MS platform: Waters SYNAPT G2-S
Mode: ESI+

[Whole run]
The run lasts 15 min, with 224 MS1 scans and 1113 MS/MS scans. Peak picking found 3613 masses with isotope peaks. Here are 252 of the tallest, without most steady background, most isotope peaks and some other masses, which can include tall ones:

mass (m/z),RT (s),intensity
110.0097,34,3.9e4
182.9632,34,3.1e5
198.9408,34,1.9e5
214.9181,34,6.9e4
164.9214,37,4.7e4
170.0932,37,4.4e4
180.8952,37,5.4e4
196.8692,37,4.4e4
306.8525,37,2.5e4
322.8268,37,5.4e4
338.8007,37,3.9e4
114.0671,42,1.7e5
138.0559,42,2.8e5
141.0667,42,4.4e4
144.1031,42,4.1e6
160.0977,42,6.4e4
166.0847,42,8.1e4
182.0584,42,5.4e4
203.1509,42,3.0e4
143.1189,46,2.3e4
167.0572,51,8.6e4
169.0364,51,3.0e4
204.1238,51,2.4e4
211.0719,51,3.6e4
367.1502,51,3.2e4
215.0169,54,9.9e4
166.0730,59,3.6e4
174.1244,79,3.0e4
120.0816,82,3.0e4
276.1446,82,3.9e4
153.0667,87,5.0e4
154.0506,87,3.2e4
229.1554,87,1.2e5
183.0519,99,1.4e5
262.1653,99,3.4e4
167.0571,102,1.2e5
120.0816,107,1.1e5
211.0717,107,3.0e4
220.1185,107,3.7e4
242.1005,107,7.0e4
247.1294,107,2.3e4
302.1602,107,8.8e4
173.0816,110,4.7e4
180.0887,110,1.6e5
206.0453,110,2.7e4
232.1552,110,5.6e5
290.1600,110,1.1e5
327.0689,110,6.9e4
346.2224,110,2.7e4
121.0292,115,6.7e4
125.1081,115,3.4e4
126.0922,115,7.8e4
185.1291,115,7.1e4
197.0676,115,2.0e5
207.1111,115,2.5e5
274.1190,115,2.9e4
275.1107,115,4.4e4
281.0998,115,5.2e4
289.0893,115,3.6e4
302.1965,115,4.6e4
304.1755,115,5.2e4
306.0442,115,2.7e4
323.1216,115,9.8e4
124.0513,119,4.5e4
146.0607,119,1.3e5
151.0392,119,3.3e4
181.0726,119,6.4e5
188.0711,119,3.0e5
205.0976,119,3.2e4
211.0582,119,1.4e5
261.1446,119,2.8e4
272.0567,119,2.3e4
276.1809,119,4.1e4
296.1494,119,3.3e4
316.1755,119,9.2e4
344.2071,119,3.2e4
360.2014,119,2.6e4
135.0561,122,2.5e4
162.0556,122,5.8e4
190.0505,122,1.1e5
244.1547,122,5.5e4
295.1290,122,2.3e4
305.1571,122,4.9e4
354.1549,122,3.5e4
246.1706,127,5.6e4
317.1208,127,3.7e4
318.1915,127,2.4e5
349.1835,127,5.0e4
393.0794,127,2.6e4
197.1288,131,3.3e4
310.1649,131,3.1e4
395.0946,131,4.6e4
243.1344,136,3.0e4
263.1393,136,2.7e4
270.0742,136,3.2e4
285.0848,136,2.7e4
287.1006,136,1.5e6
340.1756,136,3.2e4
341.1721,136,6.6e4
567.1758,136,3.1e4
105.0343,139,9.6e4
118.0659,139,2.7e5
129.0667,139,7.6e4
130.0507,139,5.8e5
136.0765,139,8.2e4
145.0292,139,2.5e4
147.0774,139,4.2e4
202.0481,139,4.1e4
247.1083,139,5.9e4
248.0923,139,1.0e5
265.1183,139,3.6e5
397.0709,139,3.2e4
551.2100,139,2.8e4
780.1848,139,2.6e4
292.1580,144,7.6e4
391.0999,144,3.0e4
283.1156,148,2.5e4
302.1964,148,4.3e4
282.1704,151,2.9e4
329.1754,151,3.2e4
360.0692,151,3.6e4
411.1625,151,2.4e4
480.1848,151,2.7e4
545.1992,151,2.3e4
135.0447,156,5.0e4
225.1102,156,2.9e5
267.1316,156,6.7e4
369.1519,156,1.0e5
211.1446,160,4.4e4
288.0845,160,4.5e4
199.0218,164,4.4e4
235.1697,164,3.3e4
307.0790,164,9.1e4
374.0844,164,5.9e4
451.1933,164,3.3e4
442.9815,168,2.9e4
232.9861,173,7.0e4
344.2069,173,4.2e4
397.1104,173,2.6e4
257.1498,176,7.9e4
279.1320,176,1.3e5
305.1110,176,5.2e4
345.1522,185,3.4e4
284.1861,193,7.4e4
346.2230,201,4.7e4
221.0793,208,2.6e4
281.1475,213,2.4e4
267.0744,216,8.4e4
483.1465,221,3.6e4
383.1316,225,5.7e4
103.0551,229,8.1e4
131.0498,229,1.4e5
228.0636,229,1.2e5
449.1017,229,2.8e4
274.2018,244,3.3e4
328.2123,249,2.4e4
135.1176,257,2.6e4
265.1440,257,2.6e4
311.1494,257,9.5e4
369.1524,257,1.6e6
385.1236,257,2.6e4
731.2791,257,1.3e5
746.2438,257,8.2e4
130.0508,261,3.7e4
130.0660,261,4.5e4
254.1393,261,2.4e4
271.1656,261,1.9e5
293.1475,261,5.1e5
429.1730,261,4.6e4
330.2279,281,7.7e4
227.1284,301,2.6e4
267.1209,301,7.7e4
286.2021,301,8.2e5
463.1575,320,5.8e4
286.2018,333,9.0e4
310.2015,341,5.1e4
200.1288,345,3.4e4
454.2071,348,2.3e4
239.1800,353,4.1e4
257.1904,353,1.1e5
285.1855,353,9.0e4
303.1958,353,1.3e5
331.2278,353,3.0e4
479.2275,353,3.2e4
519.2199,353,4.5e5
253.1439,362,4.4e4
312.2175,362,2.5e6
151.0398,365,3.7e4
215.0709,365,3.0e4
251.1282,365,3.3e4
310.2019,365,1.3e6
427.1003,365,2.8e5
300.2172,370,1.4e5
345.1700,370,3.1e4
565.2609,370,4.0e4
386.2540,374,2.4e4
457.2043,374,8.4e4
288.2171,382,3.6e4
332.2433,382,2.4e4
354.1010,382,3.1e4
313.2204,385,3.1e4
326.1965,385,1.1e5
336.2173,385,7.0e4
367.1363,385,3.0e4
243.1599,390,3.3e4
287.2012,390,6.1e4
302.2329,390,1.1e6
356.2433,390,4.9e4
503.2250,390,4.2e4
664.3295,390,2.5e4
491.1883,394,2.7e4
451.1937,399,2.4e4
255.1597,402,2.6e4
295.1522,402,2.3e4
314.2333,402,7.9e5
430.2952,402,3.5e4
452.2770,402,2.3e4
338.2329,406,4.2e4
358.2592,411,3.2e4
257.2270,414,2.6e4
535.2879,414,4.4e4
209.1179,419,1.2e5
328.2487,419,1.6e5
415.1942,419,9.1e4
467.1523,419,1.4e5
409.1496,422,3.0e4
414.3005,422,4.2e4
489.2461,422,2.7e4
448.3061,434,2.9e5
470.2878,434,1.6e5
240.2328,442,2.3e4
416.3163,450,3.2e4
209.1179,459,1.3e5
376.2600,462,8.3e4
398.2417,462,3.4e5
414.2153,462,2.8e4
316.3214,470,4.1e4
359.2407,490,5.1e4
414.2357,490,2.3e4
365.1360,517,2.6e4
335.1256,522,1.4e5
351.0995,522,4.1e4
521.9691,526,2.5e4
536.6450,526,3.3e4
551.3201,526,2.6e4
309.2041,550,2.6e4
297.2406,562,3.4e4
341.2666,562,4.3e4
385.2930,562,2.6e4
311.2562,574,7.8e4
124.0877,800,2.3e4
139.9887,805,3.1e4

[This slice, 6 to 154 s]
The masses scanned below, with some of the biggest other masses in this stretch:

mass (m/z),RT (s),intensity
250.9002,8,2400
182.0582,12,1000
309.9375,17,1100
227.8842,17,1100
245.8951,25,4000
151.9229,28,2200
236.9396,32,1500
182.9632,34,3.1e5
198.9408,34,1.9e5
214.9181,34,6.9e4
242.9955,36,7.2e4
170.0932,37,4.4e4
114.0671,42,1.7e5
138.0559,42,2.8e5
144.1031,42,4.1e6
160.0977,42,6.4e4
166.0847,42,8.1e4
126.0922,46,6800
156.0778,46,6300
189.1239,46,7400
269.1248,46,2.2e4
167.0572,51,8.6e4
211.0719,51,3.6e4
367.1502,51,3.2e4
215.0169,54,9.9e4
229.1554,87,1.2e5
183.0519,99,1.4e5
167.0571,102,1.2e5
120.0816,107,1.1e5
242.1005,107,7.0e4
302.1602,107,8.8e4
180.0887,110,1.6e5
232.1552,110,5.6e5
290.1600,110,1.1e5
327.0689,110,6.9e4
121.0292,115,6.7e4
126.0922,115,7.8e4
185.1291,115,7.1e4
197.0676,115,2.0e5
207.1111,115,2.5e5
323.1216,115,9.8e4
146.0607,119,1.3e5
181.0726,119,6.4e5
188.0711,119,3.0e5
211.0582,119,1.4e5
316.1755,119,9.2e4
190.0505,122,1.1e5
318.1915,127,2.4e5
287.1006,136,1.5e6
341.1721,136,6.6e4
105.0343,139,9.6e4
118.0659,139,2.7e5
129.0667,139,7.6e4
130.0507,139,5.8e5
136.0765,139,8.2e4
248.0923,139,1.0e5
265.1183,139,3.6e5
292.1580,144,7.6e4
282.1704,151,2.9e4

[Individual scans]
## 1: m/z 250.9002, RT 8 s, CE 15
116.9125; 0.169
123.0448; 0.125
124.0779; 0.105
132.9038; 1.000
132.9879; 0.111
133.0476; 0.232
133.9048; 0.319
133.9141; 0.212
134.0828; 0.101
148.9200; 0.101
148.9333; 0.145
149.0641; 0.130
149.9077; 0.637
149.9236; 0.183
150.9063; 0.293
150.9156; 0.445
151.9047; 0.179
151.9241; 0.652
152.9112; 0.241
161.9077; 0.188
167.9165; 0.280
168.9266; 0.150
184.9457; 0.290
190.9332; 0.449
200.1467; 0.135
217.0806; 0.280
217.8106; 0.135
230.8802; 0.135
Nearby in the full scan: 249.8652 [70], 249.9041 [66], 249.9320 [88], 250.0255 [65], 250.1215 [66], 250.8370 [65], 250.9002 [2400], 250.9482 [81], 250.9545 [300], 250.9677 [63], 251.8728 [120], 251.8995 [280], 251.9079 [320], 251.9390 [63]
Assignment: Reads as inorganic or metal-containing ion. This scan alone may not settle the call. Estimated probability 0.78.

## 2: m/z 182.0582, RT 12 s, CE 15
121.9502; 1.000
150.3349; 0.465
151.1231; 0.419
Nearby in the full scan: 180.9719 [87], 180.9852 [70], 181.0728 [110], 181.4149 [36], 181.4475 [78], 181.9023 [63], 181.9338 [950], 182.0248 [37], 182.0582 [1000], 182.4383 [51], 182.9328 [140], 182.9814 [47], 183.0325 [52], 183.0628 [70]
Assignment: Ion formula probably C7H13KNO2+. This ion alone may not settle the call. Much of the strong signal is not assigned to this ion. The spectrum may be mixed.

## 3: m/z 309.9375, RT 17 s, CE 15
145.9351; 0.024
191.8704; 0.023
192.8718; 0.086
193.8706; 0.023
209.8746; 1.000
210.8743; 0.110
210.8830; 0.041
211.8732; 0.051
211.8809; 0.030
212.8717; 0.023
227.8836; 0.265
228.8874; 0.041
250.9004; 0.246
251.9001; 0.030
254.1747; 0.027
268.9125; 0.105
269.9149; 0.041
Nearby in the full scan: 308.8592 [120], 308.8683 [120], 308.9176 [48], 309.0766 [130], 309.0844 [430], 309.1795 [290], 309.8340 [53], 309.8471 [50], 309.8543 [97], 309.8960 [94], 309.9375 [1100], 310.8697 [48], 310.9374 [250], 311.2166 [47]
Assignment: Reads as inorganic or metal-containing ion. Estimated probability 0.80.

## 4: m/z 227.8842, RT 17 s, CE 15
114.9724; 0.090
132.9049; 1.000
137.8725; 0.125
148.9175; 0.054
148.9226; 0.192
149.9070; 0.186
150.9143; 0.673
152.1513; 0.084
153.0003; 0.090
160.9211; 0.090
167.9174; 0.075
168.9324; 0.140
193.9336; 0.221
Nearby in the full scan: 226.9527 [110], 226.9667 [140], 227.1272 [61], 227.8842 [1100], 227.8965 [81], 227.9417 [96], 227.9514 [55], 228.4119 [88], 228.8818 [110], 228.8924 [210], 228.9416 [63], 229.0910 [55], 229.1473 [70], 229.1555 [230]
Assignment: Reads as inorganic or metal-containing ion. This scan alone may not settle the call. Estimated probability 0.78.

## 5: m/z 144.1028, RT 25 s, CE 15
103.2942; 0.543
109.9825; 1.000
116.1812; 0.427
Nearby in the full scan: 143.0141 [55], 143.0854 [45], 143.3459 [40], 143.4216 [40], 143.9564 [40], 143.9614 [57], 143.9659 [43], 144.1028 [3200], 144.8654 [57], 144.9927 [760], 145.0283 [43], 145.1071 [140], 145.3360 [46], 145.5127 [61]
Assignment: Ion formula probably C7H14NO2+. This scan alone may not settle the call. Much of the strong signal is not assigned to this ion.

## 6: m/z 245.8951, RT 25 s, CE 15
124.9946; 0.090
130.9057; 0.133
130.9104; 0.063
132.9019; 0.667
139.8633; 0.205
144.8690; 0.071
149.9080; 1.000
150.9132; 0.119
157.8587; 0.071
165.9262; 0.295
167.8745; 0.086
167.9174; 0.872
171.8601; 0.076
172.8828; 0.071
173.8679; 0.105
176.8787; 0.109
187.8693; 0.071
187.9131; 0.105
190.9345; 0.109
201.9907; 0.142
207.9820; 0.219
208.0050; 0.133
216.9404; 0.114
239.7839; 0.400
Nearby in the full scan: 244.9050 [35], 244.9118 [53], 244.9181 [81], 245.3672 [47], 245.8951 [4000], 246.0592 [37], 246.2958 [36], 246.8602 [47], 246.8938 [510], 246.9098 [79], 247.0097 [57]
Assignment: Reads as inorganic or metal-containing ion. This scan alone may not settle the call. Estimated probability 0.78.

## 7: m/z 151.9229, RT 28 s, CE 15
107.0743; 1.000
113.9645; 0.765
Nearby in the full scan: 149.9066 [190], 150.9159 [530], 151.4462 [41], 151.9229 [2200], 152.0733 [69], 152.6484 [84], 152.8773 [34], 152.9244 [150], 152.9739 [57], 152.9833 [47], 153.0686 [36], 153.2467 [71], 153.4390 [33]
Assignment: Reads as inorganic or metal-containing ion. This scan alone may not settle the call. Estimated probability 0.78.

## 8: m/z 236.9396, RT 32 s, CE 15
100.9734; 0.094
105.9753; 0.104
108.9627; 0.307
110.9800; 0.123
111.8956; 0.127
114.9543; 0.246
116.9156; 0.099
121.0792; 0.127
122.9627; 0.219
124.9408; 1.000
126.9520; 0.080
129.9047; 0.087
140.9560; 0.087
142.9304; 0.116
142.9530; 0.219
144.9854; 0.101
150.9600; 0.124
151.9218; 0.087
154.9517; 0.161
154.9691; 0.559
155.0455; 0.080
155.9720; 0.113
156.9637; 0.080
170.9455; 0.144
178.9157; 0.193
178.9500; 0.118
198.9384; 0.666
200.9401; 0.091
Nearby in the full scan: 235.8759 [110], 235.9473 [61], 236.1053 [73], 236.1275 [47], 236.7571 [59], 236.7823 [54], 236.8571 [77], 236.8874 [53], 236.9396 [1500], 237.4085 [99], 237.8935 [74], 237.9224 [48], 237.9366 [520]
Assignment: Reads as inorganic or metal-containing ion. This scan alone may not settle the call. Estimated probability 0.78.

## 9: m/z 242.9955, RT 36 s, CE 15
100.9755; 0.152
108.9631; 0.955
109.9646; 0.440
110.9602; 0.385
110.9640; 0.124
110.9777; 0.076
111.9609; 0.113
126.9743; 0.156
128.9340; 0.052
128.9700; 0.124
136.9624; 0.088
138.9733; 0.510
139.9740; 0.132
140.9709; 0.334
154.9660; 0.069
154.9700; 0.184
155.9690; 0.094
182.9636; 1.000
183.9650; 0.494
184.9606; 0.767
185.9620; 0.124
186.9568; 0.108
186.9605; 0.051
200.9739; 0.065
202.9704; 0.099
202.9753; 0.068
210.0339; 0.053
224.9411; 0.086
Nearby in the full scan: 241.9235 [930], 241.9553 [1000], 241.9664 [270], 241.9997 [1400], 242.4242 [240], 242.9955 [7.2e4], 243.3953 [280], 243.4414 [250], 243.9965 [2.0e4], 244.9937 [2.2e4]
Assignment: Reads as inorganic or metal-containing ion. Estimated probability 0.80.

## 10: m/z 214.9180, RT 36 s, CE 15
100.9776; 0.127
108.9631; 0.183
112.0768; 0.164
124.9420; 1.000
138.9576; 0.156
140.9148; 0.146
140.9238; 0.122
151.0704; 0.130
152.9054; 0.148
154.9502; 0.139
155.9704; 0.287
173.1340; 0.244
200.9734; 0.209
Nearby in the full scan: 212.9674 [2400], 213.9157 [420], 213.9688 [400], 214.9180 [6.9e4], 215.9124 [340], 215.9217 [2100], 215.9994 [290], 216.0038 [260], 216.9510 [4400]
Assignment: Reads as inorganic or metal-containing ion. This scan alone may not settle the call. Estimated probability 0.78.

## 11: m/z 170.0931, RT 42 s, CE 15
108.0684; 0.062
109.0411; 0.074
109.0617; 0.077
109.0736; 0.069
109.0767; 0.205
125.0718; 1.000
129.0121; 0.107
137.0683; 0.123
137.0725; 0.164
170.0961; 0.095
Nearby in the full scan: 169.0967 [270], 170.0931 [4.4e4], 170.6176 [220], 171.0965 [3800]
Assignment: Ion C7H12N3O2+, likely [M+H]+ of C7H11N3O2; structure open. This scan alone may not settle the call. Estimated probability 0.72.
Annotated peaks: m/z 109.0411 C5H5N2O+ loss of C2H7NO | m/z 109.0767 C6H9N2+ loss of CH3NO2 | m/z 125.0718 C6H9N2O+ loss of CH3NO
Structure candidates for C7H11N3O2 [M+H]+, most likely first: 1-Methyl-L-histidine, Cn1cnc(CC(N)C(=O)O)c1 (0.37) | Ipronidazole, CC(C)c1ncc([N+](=O)[O-])n1C (0.07) | none of these (0.56)

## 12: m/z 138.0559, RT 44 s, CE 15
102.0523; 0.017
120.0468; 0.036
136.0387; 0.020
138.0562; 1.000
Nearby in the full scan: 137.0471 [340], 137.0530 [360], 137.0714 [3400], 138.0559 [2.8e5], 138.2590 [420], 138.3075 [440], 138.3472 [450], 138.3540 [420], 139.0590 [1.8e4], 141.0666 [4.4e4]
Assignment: Ion formula C7H8NO2+; adduct and structure open. This scan alone may not settle the call.

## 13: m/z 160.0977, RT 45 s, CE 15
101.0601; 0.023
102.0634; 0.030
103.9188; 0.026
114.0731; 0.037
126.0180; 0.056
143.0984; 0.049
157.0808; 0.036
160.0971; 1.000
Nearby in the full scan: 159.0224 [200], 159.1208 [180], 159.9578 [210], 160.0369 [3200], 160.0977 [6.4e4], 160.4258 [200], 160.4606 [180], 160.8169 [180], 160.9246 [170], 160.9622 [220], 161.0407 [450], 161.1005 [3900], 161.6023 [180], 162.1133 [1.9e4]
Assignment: Ion formula C7H14NO3+; adduct and structure open. This scan alone may not settle the call.

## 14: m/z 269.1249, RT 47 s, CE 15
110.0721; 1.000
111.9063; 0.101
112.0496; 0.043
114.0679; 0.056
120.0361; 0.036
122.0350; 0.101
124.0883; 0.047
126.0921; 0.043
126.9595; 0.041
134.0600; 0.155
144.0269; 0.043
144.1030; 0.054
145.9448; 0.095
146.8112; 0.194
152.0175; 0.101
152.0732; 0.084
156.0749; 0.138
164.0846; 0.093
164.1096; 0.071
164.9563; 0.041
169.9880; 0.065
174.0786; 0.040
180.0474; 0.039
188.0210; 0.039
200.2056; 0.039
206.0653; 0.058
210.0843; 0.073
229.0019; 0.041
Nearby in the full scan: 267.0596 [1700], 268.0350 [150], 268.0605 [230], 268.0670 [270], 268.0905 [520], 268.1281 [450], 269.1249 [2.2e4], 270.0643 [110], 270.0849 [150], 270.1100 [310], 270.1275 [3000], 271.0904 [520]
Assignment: Ion C11H17N4O4+, likely [M+H]+ of C11H16N4O4; structure open. Estimated probability 0.80.
Annotated peaks: m/z 110.0721 C5H8N3+ loss of C6H9NO4 | m/z 112.0496 C4H6N3O+ loss of C7H11NO3 | m/z 122.0350 C5H4N3O+ loss of C6H13NO3 | m/z 126.0921 C7H12NO+ loss of C4H5N3O3 | m/z 134.0600 C8H8NO+ loss of C3H9N3O3 | m/z 144.1030 C7H14NO2+ loss of C4H3N3O2
Structure candidates for C11H16N4O4 [M+H]+, most likely first: N-Acetyl-L-carnosine, CC(=O)NCCC(=O)NC(Cc1cnc[nH]1)C(=O)O (0.31) | none of these (0.69)

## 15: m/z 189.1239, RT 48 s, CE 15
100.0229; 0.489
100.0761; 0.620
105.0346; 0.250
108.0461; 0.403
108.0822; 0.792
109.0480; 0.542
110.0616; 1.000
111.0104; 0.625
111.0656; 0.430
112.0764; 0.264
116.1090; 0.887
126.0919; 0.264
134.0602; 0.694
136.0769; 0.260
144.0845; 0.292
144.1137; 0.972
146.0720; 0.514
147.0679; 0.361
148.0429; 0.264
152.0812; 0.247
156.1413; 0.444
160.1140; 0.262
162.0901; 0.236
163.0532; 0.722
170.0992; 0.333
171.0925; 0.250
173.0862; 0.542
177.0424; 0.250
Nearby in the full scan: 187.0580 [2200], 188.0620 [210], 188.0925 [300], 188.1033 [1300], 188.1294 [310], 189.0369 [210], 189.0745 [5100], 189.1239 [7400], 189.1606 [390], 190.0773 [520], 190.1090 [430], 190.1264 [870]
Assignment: Ion formula probably C8H17N2O3+. Much of the strong signal is not assigned to this ion. The spectrum may be mixed.

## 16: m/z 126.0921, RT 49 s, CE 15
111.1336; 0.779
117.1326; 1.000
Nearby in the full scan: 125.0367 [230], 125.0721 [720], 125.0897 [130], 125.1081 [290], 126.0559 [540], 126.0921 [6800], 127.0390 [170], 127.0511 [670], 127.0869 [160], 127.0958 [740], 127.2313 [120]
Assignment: Ion formula probably C7H12NO+. May be an in-source fragment.

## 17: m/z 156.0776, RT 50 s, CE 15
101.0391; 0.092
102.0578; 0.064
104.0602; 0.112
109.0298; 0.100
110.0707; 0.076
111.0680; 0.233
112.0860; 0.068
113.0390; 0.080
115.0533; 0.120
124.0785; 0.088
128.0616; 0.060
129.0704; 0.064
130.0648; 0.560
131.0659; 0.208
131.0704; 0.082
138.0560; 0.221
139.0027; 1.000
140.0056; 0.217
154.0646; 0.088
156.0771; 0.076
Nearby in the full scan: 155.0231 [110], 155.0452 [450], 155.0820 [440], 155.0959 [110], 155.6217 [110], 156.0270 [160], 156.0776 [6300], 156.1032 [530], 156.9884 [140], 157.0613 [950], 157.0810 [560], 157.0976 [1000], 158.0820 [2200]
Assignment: Ion formula probably C6H10N3O2+. May be an in-source fragment. Much of the strong signal is not assigned to this ion.

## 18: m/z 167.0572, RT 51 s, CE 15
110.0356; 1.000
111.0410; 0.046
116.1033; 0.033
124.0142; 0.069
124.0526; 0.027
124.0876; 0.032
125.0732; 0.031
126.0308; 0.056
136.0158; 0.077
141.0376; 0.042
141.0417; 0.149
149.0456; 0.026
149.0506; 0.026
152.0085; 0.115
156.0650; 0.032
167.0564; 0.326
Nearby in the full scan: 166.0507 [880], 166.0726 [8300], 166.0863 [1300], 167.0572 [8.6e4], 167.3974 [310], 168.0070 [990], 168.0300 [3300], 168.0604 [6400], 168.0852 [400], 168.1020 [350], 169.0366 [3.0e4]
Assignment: [M+H]+ of C6H6N4O2; best candidate, uncertain: 1-Methylxanthine, Cn1c(=O)[nH]c2nc[nH]c2c1=O. Estimated probability 0.62. Class: Imidazopyrimidines.
Annotated peaks: m/z 110.0356 C4H4N3O+ loss of C2H3NO | m/z 124.0142 C4H2N3O2+ loss of C2H5N | m/z 126.0308 C4H4N3O2+ loss of C2H3N | m/z 141.0417 C4H5N4O2+ loss of C2H2 | m/z 167.0564 precursor
Structure candidates for C6H6N4O2 [M+H]+, most likely first: 1-Methylxanthine, Cn1c(=O)[nH]c2nc[nH]c2c1=O (0.62) | 3-imino-5-methylpyrrolo[3,4-c]pyrazole-4,6-diol, Cn1c(O)c2c(c1O)C(=N)N=N2 (0.05) | none of these (0.33)

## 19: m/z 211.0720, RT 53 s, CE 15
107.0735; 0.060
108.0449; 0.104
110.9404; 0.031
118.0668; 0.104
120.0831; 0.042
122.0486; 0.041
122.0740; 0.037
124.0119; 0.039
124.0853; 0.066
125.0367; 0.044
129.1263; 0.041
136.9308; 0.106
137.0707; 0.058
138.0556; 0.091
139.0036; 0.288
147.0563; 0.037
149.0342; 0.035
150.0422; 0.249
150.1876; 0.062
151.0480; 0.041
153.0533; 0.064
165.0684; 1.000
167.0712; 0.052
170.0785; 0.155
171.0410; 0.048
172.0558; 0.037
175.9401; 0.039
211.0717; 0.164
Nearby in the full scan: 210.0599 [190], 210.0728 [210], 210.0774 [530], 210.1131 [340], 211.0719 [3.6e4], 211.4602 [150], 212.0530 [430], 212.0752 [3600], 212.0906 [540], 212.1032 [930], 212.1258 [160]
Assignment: Ion formula C9H11N2O4+; adduct and structure open. This scan alone may not settle the call.

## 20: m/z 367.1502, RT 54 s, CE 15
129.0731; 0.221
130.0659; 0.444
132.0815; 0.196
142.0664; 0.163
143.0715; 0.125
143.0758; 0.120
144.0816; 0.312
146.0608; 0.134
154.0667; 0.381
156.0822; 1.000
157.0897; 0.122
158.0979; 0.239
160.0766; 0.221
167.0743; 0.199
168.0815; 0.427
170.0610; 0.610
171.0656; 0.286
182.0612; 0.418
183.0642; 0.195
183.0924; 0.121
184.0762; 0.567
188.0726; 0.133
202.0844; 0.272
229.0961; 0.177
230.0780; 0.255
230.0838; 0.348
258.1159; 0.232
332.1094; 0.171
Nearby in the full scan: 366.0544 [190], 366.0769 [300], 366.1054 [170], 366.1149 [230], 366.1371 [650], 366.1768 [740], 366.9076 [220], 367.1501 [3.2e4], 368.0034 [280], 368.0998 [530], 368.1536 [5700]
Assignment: Possibly a dimer of the ion at 184.0762. Small ions: 144.0816 C10H10N+, 142.0664 C10H8N+, 132.0815 C9H10N+, 130.0659 C9H8N+. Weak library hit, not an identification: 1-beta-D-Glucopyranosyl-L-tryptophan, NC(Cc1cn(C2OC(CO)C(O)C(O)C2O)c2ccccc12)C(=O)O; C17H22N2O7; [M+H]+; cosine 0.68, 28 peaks.

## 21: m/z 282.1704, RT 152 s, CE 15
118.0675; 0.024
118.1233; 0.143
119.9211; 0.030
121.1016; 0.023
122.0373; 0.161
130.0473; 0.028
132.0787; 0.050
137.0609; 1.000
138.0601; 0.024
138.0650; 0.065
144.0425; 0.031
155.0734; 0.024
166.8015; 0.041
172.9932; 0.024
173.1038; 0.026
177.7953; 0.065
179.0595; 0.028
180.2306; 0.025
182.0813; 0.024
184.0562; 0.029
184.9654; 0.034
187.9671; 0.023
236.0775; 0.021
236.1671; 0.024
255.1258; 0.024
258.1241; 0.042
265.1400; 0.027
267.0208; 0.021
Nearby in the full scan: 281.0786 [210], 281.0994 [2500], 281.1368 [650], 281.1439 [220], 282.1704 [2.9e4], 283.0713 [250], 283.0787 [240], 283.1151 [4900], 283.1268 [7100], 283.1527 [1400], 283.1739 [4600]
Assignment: Ion formula C15H24NO4+; adduct and structure open. Estimated probability 0.90.
Annotated peaks: m/z 118.1233 C6H16NO+ loss of C9H8O3 | m/z 137.0609 C8H9O2+ loss of C7H15NO2

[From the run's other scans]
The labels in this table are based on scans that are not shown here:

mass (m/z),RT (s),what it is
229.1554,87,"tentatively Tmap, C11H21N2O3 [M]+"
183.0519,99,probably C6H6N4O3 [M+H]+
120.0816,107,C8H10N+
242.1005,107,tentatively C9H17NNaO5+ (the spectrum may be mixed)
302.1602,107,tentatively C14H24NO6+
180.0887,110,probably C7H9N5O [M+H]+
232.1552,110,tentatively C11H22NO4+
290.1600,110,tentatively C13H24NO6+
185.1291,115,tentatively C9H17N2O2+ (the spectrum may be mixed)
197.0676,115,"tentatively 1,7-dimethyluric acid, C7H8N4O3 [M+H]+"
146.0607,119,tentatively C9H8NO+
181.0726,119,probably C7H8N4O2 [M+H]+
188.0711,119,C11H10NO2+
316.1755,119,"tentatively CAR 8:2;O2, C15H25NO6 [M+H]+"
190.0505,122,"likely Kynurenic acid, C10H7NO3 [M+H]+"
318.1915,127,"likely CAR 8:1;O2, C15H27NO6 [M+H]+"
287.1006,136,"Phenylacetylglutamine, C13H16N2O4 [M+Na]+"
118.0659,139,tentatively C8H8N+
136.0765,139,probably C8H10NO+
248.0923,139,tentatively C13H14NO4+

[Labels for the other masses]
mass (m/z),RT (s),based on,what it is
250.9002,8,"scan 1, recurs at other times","probably an inorganic or metal-containing ion (perhaps background, or a peak's tail)"
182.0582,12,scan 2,tentatively C7H13KNO2+ (the spectrum may be mixed)
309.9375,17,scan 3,probably an inorganic or metal-containing ion
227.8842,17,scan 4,probably an inorganic or metal-containing ion
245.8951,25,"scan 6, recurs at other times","probably an inorganic or metal-containing ion (perhaps background, or a peak's tail)"
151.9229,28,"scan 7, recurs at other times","probably an inorganic or metal-containing ion (perhaps background, or a peak's tail)"
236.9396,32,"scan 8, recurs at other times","probably an inorganic or metal-containing ion (perhaps background, or a peak's tail)"
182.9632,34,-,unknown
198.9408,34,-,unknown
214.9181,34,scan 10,probably an inorganic or metal-containing ion
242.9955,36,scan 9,probably an inorganic or metal-containing ion
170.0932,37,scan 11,probably C7H11N3O2 [M+H]+
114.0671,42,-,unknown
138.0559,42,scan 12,probably C7H8NO2+
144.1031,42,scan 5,tentatively C7H14NO2+ (the spectrum may be mixed)
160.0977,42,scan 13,probably C7H14NO3+
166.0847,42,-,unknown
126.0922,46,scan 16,tentatively C7H12NO+
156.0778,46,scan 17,tentatively C6H10N3O2+ (the spectrum may be mixed)
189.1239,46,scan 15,tentatively C8H17N2O3+ (the spectrum may be mixed)
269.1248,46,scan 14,probably C11H16N4O4 [M+H]+
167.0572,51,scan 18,"tentatively 1-Methylxanthine, C6H6N4O2 [M+H]+"
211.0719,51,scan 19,probably C9H11N2O4+
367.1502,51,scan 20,unknown
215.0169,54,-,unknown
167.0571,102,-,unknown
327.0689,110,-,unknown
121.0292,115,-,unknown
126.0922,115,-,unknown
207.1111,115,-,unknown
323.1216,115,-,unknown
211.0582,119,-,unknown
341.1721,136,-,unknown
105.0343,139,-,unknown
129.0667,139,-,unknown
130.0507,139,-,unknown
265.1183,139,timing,probably [M+H]+ of the molecule that gives 287.1006 (Phenylacetylglutamine)
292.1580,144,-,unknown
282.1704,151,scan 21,C15H24NO4+

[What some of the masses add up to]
- At 136 s, 2 masses probably come from one molecule, Phenylacetylglutamine (C13H16N2O4): 287.1006 [M+Na]+ and 265.1183 [M+H]+.